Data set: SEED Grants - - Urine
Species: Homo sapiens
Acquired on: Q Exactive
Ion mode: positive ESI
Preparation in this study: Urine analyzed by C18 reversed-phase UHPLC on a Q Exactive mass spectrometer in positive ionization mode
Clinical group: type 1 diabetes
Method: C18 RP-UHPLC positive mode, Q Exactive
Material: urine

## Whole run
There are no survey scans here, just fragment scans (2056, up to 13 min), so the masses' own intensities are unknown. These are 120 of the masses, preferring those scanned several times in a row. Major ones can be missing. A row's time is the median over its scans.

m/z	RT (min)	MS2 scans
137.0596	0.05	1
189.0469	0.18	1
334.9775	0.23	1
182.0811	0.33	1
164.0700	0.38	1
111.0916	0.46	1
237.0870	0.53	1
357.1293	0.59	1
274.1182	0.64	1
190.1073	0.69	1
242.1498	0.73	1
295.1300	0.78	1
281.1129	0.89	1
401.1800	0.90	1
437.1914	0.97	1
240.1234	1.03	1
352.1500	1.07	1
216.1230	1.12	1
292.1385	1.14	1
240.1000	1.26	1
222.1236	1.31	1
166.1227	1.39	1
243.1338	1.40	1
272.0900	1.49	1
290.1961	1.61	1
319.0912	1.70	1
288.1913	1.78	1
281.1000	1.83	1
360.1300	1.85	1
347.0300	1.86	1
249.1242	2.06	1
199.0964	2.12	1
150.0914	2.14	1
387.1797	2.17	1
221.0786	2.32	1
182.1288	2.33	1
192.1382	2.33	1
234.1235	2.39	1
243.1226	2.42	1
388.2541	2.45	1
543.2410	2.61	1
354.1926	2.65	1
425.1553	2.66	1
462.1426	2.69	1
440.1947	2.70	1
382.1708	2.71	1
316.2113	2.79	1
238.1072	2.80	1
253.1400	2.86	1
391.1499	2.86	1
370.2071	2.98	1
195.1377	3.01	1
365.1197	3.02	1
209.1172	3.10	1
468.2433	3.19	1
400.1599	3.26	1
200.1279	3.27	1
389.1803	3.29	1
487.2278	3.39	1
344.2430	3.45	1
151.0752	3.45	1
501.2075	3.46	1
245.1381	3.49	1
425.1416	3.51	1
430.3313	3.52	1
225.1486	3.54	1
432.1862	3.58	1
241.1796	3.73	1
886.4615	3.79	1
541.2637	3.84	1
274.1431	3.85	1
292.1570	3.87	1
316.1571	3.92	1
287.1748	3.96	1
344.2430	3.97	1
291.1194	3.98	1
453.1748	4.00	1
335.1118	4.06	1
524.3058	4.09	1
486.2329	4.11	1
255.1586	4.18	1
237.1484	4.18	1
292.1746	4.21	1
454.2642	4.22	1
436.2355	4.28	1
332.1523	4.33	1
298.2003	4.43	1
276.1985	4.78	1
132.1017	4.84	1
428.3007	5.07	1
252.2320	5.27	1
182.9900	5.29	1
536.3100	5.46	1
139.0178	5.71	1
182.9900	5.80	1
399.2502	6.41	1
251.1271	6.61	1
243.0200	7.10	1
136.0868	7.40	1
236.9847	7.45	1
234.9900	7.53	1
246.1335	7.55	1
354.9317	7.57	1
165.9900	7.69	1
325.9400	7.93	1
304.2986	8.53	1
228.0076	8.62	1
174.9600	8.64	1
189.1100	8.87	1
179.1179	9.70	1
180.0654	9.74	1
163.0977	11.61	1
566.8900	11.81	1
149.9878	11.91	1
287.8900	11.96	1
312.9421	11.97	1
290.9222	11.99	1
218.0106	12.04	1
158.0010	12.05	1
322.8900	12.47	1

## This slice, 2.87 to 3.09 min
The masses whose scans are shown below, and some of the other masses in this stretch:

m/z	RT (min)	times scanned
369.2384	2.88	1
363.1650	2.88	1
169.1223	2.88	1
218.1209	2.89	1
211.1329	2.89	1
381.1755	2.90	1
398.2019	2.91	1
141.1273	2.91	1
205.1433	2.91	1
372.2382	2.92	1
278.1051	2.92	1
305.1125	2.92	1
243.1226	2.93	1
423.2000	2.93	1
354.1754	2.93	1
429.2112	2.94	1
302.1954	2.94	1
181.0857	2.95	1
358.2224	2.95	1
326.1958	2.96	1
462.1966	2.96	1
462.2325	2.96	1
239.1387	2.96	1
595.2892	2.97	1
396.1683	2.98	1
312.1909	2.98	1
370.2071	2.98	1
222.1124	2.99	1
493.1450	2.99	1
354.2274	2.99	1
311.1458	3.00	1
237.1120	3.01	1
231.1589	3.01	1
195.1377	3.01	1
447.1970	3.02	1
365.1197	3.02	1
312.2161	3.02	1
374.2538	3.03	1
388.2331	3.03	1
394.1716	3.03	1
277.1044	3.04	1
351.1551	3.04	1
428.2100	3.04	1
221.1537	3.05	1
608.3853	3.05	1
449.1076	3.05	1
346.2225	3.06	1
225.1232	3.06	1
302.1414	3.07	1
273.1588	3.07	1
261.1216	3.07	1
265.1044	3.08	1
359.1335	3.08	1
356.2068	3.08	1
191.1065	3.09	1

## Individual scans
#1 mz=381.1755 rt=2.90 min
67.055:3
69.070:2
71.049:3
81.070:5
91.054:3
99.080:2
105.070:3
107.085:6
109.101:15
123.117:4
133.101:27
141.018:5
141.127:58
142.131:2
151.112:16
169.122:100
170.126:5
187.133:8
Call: Ion C16H29O10+, likely [M+H]+ of C16H28O10; structure open. Estimated probability 0.98.
Fragment ions:
81.070 C6H9+
107.085 C8H11+
109.101 C8H13+
133.101 C10H13+
141.018 C6H5O4+
141.127 C9H17O+
151.112 C10H15O+
169.122 C10H17O2+
187.133 C10H19O3+

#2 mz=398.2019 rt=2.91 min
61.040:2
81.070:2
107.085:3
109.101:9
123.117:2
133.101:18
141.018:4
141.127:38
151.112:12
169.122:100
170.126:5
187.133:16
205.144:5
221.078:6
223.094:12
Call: Appears at about the same time as scan 1, and the two masses fit one molecule, C16H28O10, as [M+H]+ there and [M+NH4]+ here. The ion is then C16H32NO10+.
Fragment ions:
109.101 C8H13+
133.101 C10H13+
141.018 C6H5O4+
141.127 C9H17O+
151.112 C10H15O+
169.122 C10H17O2+
187.133 C10H19O3+
205.144 C10H21O4+

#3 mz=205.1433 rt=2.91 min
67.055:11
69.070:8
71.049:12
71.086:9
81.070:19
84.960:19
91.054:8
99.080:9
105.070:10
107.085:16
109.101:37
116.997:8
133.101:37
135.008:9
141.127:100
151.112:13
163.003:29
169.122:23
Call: Ion C10H21O4+, likely [M+H]+ of C10H20O4; structure open. Estimated probability 0.97.
Fragment ions:
67.055 C5H7+
69.070 C5H9+
71.049 C4H7O+
71.086 C5H11+
81.070 C6H9+
91.054 C7H7+
99.080 C6H11O+
105.070 C8H9+
107.085 C8H11+
109.101 C8H13+
133.101 C10H13+
141.127 C9H17O+ (CH2O2 + H2O lost)
151.112 C10H15O+ (3 H2O lost)
169.122 C10H17O2+ (2 H2O lost)

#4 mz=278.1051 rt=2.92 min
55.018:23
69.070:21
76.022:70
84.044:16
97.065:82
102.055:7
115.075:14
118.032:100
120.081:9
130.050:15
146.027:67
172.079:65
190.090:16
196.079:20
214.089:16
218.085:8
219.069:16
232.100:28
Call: Ion C11H20NO5S+, likely [M+H]+ of C11H19NO5S; structure open. Estimated probability 1.00.
Candidates for C11H19NO5S [M+H]+, with the chance of each:
0.12 6-(2-acetamido-2-carboxyethyl)sulfanylhexanoic acid, CC(=O)NC(CSCCCCCC(=O)O)C(=O)O
0.12 CCCC(CC(=O)O)SCC(NC(C)=O)C(=O)O (in silico)
0.76 other
Fragment ions:
55.018 C3H3O+
69.070 C5H9+
76.022 C2H6NS+
84.044 C4H6NO+
97.065 C6H9O+
102.055 C4H8NO2+
115.075 C6H11O2+
118.032 C4H8NOS+
120.081 C8H10N+
130.050 C5H8NO3+
146.027 C5H8NO2S+
172.079 C8H14NOS+
190.090 C8H16NO2S+ (C3H4O3 lost)
196.079 C10H14NOS+
214.089 C10H16NO2S+ (CH2O2 + H2O lost)
218.085 C9H16NO3S+ (C2H4O2 lost)
219.069 C9H15O4S+ (C2H5NO lost)
232.100 C10H18NO3S+ (CH2O2 lost)

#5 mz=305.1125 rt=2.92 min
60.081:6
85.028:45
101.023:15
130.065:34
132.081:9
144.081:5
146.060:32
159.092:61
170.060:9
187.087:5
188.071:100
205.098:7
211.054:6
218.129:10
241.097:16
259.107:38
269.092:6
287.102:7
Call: Formula C15H16N2O5, ion [M+H]+. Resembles 2-(3-carboxypropanoylamino)-3-indol-3-ylpropanoic acid (O=C(O)CCC(O)=NC(Cc1c[nH]c2ccccc12)C(=O)O) but not peak for peak; possibly an isomer.
Fragment ions:
101.023 C4H5O3+
130.065 C9H8N+
132.081 C9H10N+
144.081 C10H10N+
146.060 C9H8NO+
159.092 C10H11N2+
170.060 C11H8NO+
187.087 C11H11N2O+
188.071 C11H10NO2+
205.098 C11H13N2O2+
241.097 C14H13N2O2+ (CH2O2 + H2O lost)
259.107 C14H15N2O3+ (CH2O2 lost)
269.092 C15H13N2O3+ (2 H2O lost)
287.102 C15H15N2O4+ (H2O lost)

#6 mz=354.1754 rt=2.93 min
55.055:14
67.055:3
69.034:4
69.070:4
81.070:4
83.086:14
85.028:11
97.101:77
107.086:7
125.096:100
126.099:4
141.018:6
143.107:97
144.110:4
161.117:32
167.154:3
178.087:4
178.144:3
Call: Ion C14H28NO9+, likely [M+NH4]+ of C14H24O9; structure open. Estimated probability 0.99.
Fragment ions:
55.055 C4H7+
69.034 C4H5O+
83.086 C6H11+
85.028 C4H5O2+
97.101 C7H13+
107.086 C8H11+
125.096 C8H13O+
141.018 C6H5O4+
143.107 C8H15O2+
161.117 C8H17O3+

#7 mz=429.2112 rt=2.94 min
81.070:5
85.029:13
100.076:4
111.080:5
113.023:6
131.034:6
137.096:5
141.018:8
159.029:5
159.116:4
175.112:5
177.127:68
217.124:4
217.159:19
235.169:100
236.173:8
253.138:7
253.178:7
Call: Ion C21H33O9+, likely [M+H]+ of C21H32O9; structure open. Estimated probability 0.96.
Fragment ions:
81.070 C6H9+
85.029 C4H5O2+
111.080 C7H11O+
113.023 C5H5O3+
131.034 C5H7O4+
137.096 C9H13O+
141.018 C6H5O4+
159.029 C6H7O5+
159.116 C12H15+
175.112 C12H15O+
177.127 C12H17O+
217.159 C15H21O+
235.169 C15H23O2+

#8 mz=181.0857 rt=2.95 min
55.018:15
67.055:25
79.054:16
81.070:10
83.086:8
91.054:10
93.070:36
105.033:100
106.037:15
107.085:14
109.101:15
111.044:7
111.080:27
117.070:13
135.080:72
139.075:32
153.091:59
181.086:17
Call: Ion formula C10H13O3+; adduct and structure open. Estimated probability 1.00.
Fragment ions:
55.018 C3H3O+
67.055 C5H7+
79.054 C6H7+
81.070 C6H9+
83.086 C6H11+ (C4H2O3 lost)
91.054 C7H7+ (C3H6O3 lost)
93.070 C7H9+ (C3H4O3 lost)
105.033 C7H5O+ (C3H8O2 lost)
107.085 C8H11+ (C2H2O3 lost)
109.101 C8H13+ (C2O3 lost)
111.044 C6H7O2+ (C4H6O lost)
111.080 C7H11O+ (C3H2O2 lost)
117.070 C9H9+ (CH2O2 + H2O lost)
135.080 C9H11O+ (CH2O2 lost)
139.075 C8H11O2+ (C2H2O lost)
153.091 C9H13O2+ (CO lost)
181.086 precursor

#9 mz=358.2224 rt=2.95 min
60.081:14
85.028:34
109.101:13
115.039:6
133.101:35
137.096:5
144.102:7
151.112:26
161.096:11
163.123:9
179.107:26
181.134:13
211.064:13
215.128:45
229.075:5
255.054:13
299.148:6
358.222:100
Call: Lipid: CAR 11:2;O2 (C18H31NO6, [M+H]+). The places of the oxygens and of any double bond are not determined.
Fragment ions:
60.081 C3H10N+
85.028 C4H5O2+
109.101 C8H13+
115.039 C5H7O3+
133.101 C10H13+
137.096 C9H13O+
144.102 C7H14NO2+
151.112 C10H15O+
161.096 C11H13O+
179.107 C11H15O2+
215.128 C11H19O4+
358.222 precursor

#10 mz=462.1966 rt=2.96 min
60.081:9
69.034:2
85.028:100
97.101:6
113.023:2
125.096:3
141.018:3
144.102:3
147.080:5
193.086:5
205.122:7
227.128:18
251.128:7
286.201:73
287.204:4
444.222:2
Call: Ion formula C20H32NO11+; adduct and structure open. Estimated probability 0.93.
Fragment ions:
85.028 C4H5O2+
97.101 C7H13+
147.080 C10H11O+
193.086 C11H13O3+
205.122 C13H17O2+
227.128 C12H19O4+
251.128 C14H19O4+
286.201 C15H28NO4+

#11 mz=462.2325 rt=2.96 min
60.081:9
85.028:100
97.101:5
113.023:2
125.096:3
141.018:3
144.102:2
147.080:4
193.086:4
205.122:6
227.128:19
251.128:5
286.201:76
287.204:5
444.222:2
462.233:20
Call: Ion formula C21H36NO10+; adduct and structure open. Estimated probability 0.99. Likely class: Fatty Acyls.
Fragment ions:
60.081 C3H10N+
85.028 C4H5O2+
97.101 C7H13+
147.080 C10H11O+
205.122 C13H17O2+
227.128 C12H19O4+
251.128 C14H19O4+
286.201 C15H28NO4+
462.233 precursor

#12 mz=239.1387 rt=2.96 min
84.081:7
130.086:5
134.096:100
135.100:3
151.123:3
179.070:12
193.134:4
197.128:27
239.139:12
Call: Ion formula C12H19N2O3+; adduct and structure open. Estimated probability 1.00.
Fragment ions:
84.081 C5H10N+
130.086 C6H12NO2+
134.096 C9H12N+
179.070 C10H11O3+ (C2H8N2 lost)
193.134 C11H17N2O+ (CH2O2 lost)
197.128 C10H17N2O2+ (C2H2O lost)
239.139 precursor

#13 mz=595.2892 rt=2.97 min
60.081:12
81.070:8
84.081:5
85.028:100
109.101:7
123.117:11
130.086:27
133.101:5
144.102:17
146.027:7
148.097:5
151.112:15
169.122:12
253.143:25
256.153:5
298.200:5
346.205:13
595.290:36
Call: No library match. No formula scored well. Fragments with one fitting formula: 169.122 C10H17O2+, 151.112 C10H15O+, 148.097 C6H14NO3+, 144.102 C7H14NO2+, 133.101 C10H13+, 130.086 C6H12NO2+, 123.117 C9H15+, 109.101 C8H13+, 85.028 C4H5O2+, 84.081 C5H10N+, 81.070 C6H9+, 60.081 C3H10N+.

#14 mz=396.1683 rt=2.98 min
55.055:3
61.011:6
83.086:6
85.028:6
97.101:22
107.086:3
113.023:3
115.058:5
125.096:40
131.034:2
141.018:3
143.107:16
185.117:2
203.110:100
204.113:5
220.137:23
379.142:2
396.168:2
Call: Best ion formula, uncertain: C16H30NO8S+. Estimated probability 0.78.
Fragment ions:
61.011 C2H5S+
83.086 C6H11+
85.028 C4H5O2+
97.101 C7H13+
115.058 C6H11S+
125.096 C8H13O+
143.107 C8H15O2+
203.110 C10H19O2S+
220.137 C10H22NO2S+
396.168 precursor

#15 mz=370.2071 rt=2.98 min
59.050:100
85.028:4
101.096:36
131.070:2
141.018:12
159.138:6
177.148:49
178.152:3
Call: Ion C15H32NO9+, likely [M+NH4]+ of C15H28O9; structure open. Estimated probability 0.98. Likely class: Organooxygen compounds.
Fragment ions:
59.050 C3H7O+
101.096 C6H13O+
141.018 C6H5O4+
159.138 C9H19O2+
177.148 C9H21O3+

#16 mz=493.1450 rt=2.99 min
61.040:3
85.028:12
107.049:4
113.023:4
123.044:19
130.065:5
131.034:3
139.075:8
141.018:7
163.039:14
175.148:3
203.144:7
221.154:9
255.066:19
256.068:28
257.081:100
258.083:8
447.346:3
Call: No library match. Tentative formulas, best first: C22H25N2O11+ 0.62. If right, neutral C22H24N2O11, [M+H]+. Under C22H25N2O11+: assigned product ions: 257.081 C15H13O4+, 255.066 C15H11O4+, 221.154 C14H21O2+, 203.144 C14H19O+, 163.039 C9H7O3+, 141.018 C6H5O4+, 139.075 C8H11O2+, 130.065 C9H8N+, 123.044 C7H7O2+, 85.028 C4H5O2+.

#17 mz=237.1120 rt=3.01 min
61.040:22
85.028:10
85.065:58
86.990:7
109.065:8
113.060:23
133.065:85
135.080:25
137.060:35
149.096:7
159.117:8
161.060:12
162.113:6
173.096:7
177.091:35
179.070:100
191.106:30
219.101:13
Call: Ion C13H17O4+, likely [M+H]+ of C13H16O4; structure open. Estimated probability 0.78.
Fragment ions:
85.028 C4H5O2+
85.065 C5H9O+
109.065 C7H9O+
113.060 C6H9O2+
133.065 C9H9O+
135.080 C9H11O+
137.060 C8H9O2+
149.096 C10H13O+ (C3H4O3 lost)
159.117 C12H15+ (CH2O4 lost)
161.060 C10H9O2+ (C3H8O2 lost)
173.096 C12H13O+ (CH2O2 + H2O lost)
177.091 C11H13O2+ (C2H4O2 lost)
179.070 C10H11O3+ (C3H6O lost)
191.106 C12H15O2+ (CH2O2 lost)
219.101 C13H15O3+ (H2O lost)

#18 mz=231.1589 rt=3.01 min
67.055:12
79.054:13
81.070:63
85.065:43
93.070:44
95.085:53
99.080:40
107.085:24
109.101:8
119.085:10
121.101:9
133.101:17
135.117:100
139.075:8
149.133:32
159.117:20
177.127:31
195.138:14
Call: Ion C12H23O4+, likely [M+H]+ of C12H22O4; structure open. Estimated probability 0.95.
Fragment ions:
67.055 C5H7+
79.054 C6H7+
81.070 C6H9+
85.065 C5H9O+
93.070 C7H9+
95.085 C7H11+
99.080 C6H11O+
107.085 C8H11+
109.101 C8H13+
119.085 C9H11+
121.101 C9H13+
133.101 C10H13+
135.117 C10H15+
149.133 C11H17+
159.117 C12H15+
177.127 C12H17O+ (3 H2O lost)
195.138 C12H19O2+ (2 H2O lost)

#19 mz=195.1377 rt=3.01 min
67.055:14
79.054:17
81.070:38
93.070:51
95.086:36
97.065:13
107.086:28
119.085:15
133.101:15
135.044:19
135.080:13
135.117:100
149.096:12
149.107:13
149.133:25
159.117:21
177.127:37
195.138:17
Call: Appears at about the same time as scan 18, and together they fit one molecule, C12H22O4, as [M+H]+ there and [M+H-2H2O]+ here. The ion is then C12H19O2+.
Fragment ions:
67.055 C5H7+
79.054 C6H7+
81.070 C6H9+
93.070 C7H9+
95.086 C7H11+
97.065 C6H9O+ (C6H10O lost)
107.086 C8H11+ (C4H8O2 lost)
119.085 C9H11+ (C3H8O2 lost)
133.101 C10H13+ (C2H6O2 lost)
135.080 C9H11O+ (C3H8O lost)
135.117 C10H15+ (C2H4O2 lost)
149.096 C10H13O+ (C2H6O lost)
149.133 C11H17+ (CH2O2 lost)
159.117 C12H15+ (2 H2O lost)
177.127 C12H17O+ (H2O lost)
195.138 precursor

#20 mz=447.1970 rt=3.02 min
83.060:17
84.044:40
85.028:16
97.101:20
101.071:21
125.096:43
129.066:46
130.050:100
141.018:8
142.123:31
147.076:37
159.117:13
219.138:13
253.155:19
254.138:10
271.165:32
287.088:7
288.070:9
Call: Ion C19H31N2O10+, likely [M+H]+ of C19H30N2O10; structure open. Estimated probability 0.82. Likely class: Carboxylic acids and derivatives.
Fragment ions:
83.060 C4H7N2+
84.044 C4H6NO+
85.028 C4H5O2+
97.101 C7H13+
101.071 C4H9N2O+
125.096 C8H13O+
129.066 C5H9N2O2+
130.050 C5H8NO3+
141.018 C6H5O4+
142.123 C8H16NO+
147.076 C5H11N2O3+
159.117 C12H15+
219.138 C14H19O2+
253.155 C13H21N2O3+
254.138 C13H20NO4+
271.165 C13H23N2O4+
287.088 C11H15N2O7+
288.070 C11H14NO8+

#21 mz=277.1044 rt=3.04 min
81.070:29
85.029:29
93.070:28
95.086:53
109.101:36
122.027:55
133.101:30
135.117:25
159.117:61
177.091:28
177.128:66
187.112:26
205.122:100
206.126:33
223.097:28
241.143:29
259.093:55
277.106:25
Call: Best ion formula, uncertain: C13H18NaO5+. Estimated probability 0.66.
Fragment ions:
81.070 C6H9+
85.029 C4H5O2+
93.070 C7H9+
95.086 C7H11+
109.101 C8H13+
133.101 C10H13+
135.117 C10H15+
159.117 C12H15+
177.091 C11H13O2+
223.097 C12H15O4+ (CH3NaO lost)
277.106 precursor

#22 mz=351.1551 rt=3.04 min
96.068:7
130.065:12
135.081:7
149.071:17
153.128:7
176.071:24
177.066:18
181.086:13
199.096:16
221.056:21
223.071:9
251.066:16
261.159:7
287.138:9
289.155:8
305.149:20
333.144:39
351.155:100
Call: Ion formula C17H23N2O6+; adduct and structure open. Estimated probability 0.98.
Fragment ions:
130.065 C9H8N+
135.081 C9H11O+
149.071 C8H9N2O+
153.128 C10H17O+
176.071 C10H10NO2+
177.066 C9H9N2O2+
181.086 C10H13O3+
199.096 C10H15O4+
221.056 C10H9N2O4+
223.071 C10H11N2O4+
251.066 C11H11N2O5+
261.159 C15H21N2O2+ (C2H2O4 lost)
287.138 C16H19N2O3+ (CH2O2 + H2O lost)
289.155 C16H21N2O3+ (CH2O3 lost)
305.149 C16H21N2O4+ (CH2O2 lost)
333.144 C17H21N2O5+ (H2O lost)
351.155 precursor

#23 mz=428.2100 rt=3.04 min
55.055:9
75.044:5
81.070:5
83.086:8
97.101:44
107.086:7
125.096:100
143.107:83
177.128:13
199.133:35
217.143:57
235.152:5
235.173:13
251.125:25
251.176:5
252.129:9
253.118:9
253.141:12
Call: Ion C17H34NO11+, likely [M+NH4]+ of C17H30O11; structure open. Estimated probability 0.99. Likely class: Fatty Acyls.
Fragment ions:
55.055 C4H7+
75.044 C3H7O2+
81.070 C6H9+
83.086 C6H11+
97.101 C7H13+
107.086 C8H11+
125.096 C8H13O+
143.107 C8H15O2+
177.128 C12H17O+
199.133 C11H19O3+
217.143 C11H21O4+

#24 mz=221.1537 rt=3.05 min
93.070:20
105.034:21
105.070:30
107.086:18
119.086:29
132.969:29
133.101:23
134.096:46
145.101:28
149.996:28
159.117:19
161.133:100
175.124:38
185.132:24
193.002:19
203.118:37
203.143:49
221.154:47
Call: Ion C14H21O2+, likely [M+H]+ of C14H20O2; structure open. Estimated probability 0.82.
Fragment ions:
93.070 C7H9+
105.034 C7H5O+
105.070 C8H9+
107.086 C8H11+
119.086 C9H11+
133.101 C10H13+ (C4H8O2 lost)
145.101 C11H13+ (C3H8O2 lost)
159.117 C12H15+ (C2H6O2 lost)
161.133 C12H17+ (C2H4O2 lost)
185.132 C14H17+ (2 H2O lost)
203.143 C14H19O+ (H2O lost)
221.154 precursor

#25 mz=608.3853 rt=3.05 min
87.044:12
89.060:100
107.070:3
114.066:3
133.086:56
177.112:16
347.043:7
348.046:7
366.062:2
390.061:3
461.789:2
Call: Best structure, with high confidence: HO-PEG13-OH, OCCOCCOCCOCCOCCOCCOCCOCCOCCOCCOCCOCCOCCO (C26H54O14, [M+NH4]+). Estimated probability 0.95.
Candidates for C26H54O14 [M+NH4]+, with the chance of each:
0.95 HO-PEG13-OH, OCCOCCOCCOCCOCCOCCOCCOCCOCCOCCOCCOCCOCCO
0.05 other
Fragment ions:
87.044 C4H7O2+
89.060 C4H9O2+
133.086 C6H13O3+
177.112 C8H17O4+

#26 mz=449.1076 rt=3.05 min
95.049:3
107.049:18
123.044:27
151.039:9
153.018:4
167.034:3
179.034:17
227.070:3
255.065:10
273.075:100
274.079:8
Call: Ion formula C21H21O11+; adduct and structure open. Estimated probability 0.99.
Fragment ions:
107.049 C7H7O+
123.044 C7H7O2+
151.039 C8H7O3+
179.034 C9H7O4+
255.065 C15H11O4+
273.075 C15H13O5+

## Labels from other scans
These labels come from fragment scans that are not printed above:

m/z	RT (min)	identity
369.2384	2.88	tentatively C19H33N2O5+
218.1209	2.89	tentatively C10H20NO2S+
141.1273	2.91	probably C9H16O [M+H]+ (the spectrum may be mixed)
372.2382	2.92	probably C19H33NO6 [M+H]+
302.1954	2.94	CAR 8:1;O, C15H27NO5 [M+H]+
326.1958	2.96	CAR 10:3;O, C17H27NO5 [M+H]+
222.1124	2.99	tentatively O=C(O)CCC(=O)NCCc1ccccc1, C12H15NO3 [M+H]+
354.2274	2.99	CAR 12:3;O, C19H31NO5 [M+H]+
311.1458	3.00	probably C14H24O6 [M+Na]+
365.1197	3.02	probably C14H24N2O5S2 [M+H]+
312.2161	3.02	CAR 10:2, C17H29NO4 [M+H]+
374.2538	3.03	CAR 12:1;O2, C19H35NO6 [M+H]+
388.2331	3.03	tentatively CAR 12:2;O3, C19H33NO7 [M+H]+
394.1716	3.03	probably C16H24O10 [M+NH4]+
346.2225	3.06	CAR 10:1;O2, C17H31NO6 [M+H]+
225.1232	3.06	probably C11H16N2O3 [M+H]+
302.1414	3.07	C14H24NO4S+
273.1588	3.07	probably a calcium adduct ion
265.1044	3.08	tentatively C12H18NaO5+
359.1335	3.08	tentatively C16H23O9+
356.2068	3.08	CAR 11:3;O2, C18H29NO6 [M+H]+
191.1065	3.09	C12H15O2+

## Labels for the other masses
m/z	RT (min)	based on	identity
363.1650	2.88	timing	probably [M+H-H2O]+ of the molecule that gives 381.1755 (C16H28O10)
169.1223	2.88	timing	probably [M+H-2H2O]+ of the molecule that gives 205.1433 (C10H20O4)
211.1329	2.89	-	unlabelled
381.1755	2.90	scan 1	probably C16H28O10 [M+H]+
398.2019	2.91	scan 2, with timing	probably [M+NH4]+ of the molecule that gives 381.1755 (C16H28O10)
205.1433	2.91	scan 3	probably C10H20O4 [M+H]+
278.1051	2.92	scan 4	probably C11H19NO5S [M+H]+
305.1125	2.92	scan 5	tentatively 2-(3-carboxypropanoylamino)-3-indol-3-ylpropanoic acid or an isomer, C15H16N2O5 [M+H]+
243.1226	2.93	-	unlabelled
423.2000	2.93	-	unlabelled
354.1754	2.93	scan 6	probably C14H24O9 [M+NH4]+
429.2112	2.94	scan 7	probably C21H32O9 [M+H]+
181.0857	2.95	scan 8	C10H13O3+
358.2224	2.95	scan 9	CAR 11:2;O2, C18H31NO6 [M+H]+
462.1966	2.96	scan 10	C20H32NO11+
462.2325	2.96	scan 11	C21H36NO10+
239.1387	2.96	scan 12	C12H19N2O3+
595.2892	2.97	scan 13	unlabelled
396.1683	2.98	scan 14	tentatively C16H30NO8S+
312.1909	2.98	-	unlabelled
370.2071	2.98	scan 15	probably C15H28O9 [M+NH4]+
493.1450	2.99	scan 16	unlabelled
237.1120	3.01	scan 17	probably C13H16O4 [M+H]+
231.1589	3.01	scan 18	probably C12H22O4 [M+H]+
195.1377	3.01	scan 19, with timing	probably [M+H-2H2O]+ of the molecule that gives 231.1589 (C12H22O4)
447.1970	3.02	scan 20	probably C19H30N2O10 [M+H]+
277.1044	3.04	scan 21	tentatively C13H18NaO5+
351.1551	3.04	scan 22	C17H23N2O6+
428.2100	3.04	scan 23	probably C17H30O11 [M+NH4]+
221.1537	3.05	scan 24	probably C14H20O2 [M+H]+
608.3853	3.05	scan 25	HO-PEG13-OH, C26H54O14 [M+NH4]+, usually a lab contaminant
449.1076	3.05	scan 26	C21H21O11+
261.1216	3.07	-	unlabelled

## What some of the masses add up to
- At 2.90 min, 3 masses probably come from one molecule, C16H28O10: 381.1755 [M+H]+, 398.2019 [M+NH4]+ and 363.1650 [M+H-H2O]+.
- At 2.91 min, 2 masses probably come from one molecule, C10H20O4: 205.1433 [M+H]+ and 169.1223 [M+H-2H2O]+.
- At 3.01 min, 2 masses probably come from one molecule, C12H22O4: 231.1589 [M+H]+ and 195.1377 [M+H-2H2O]+.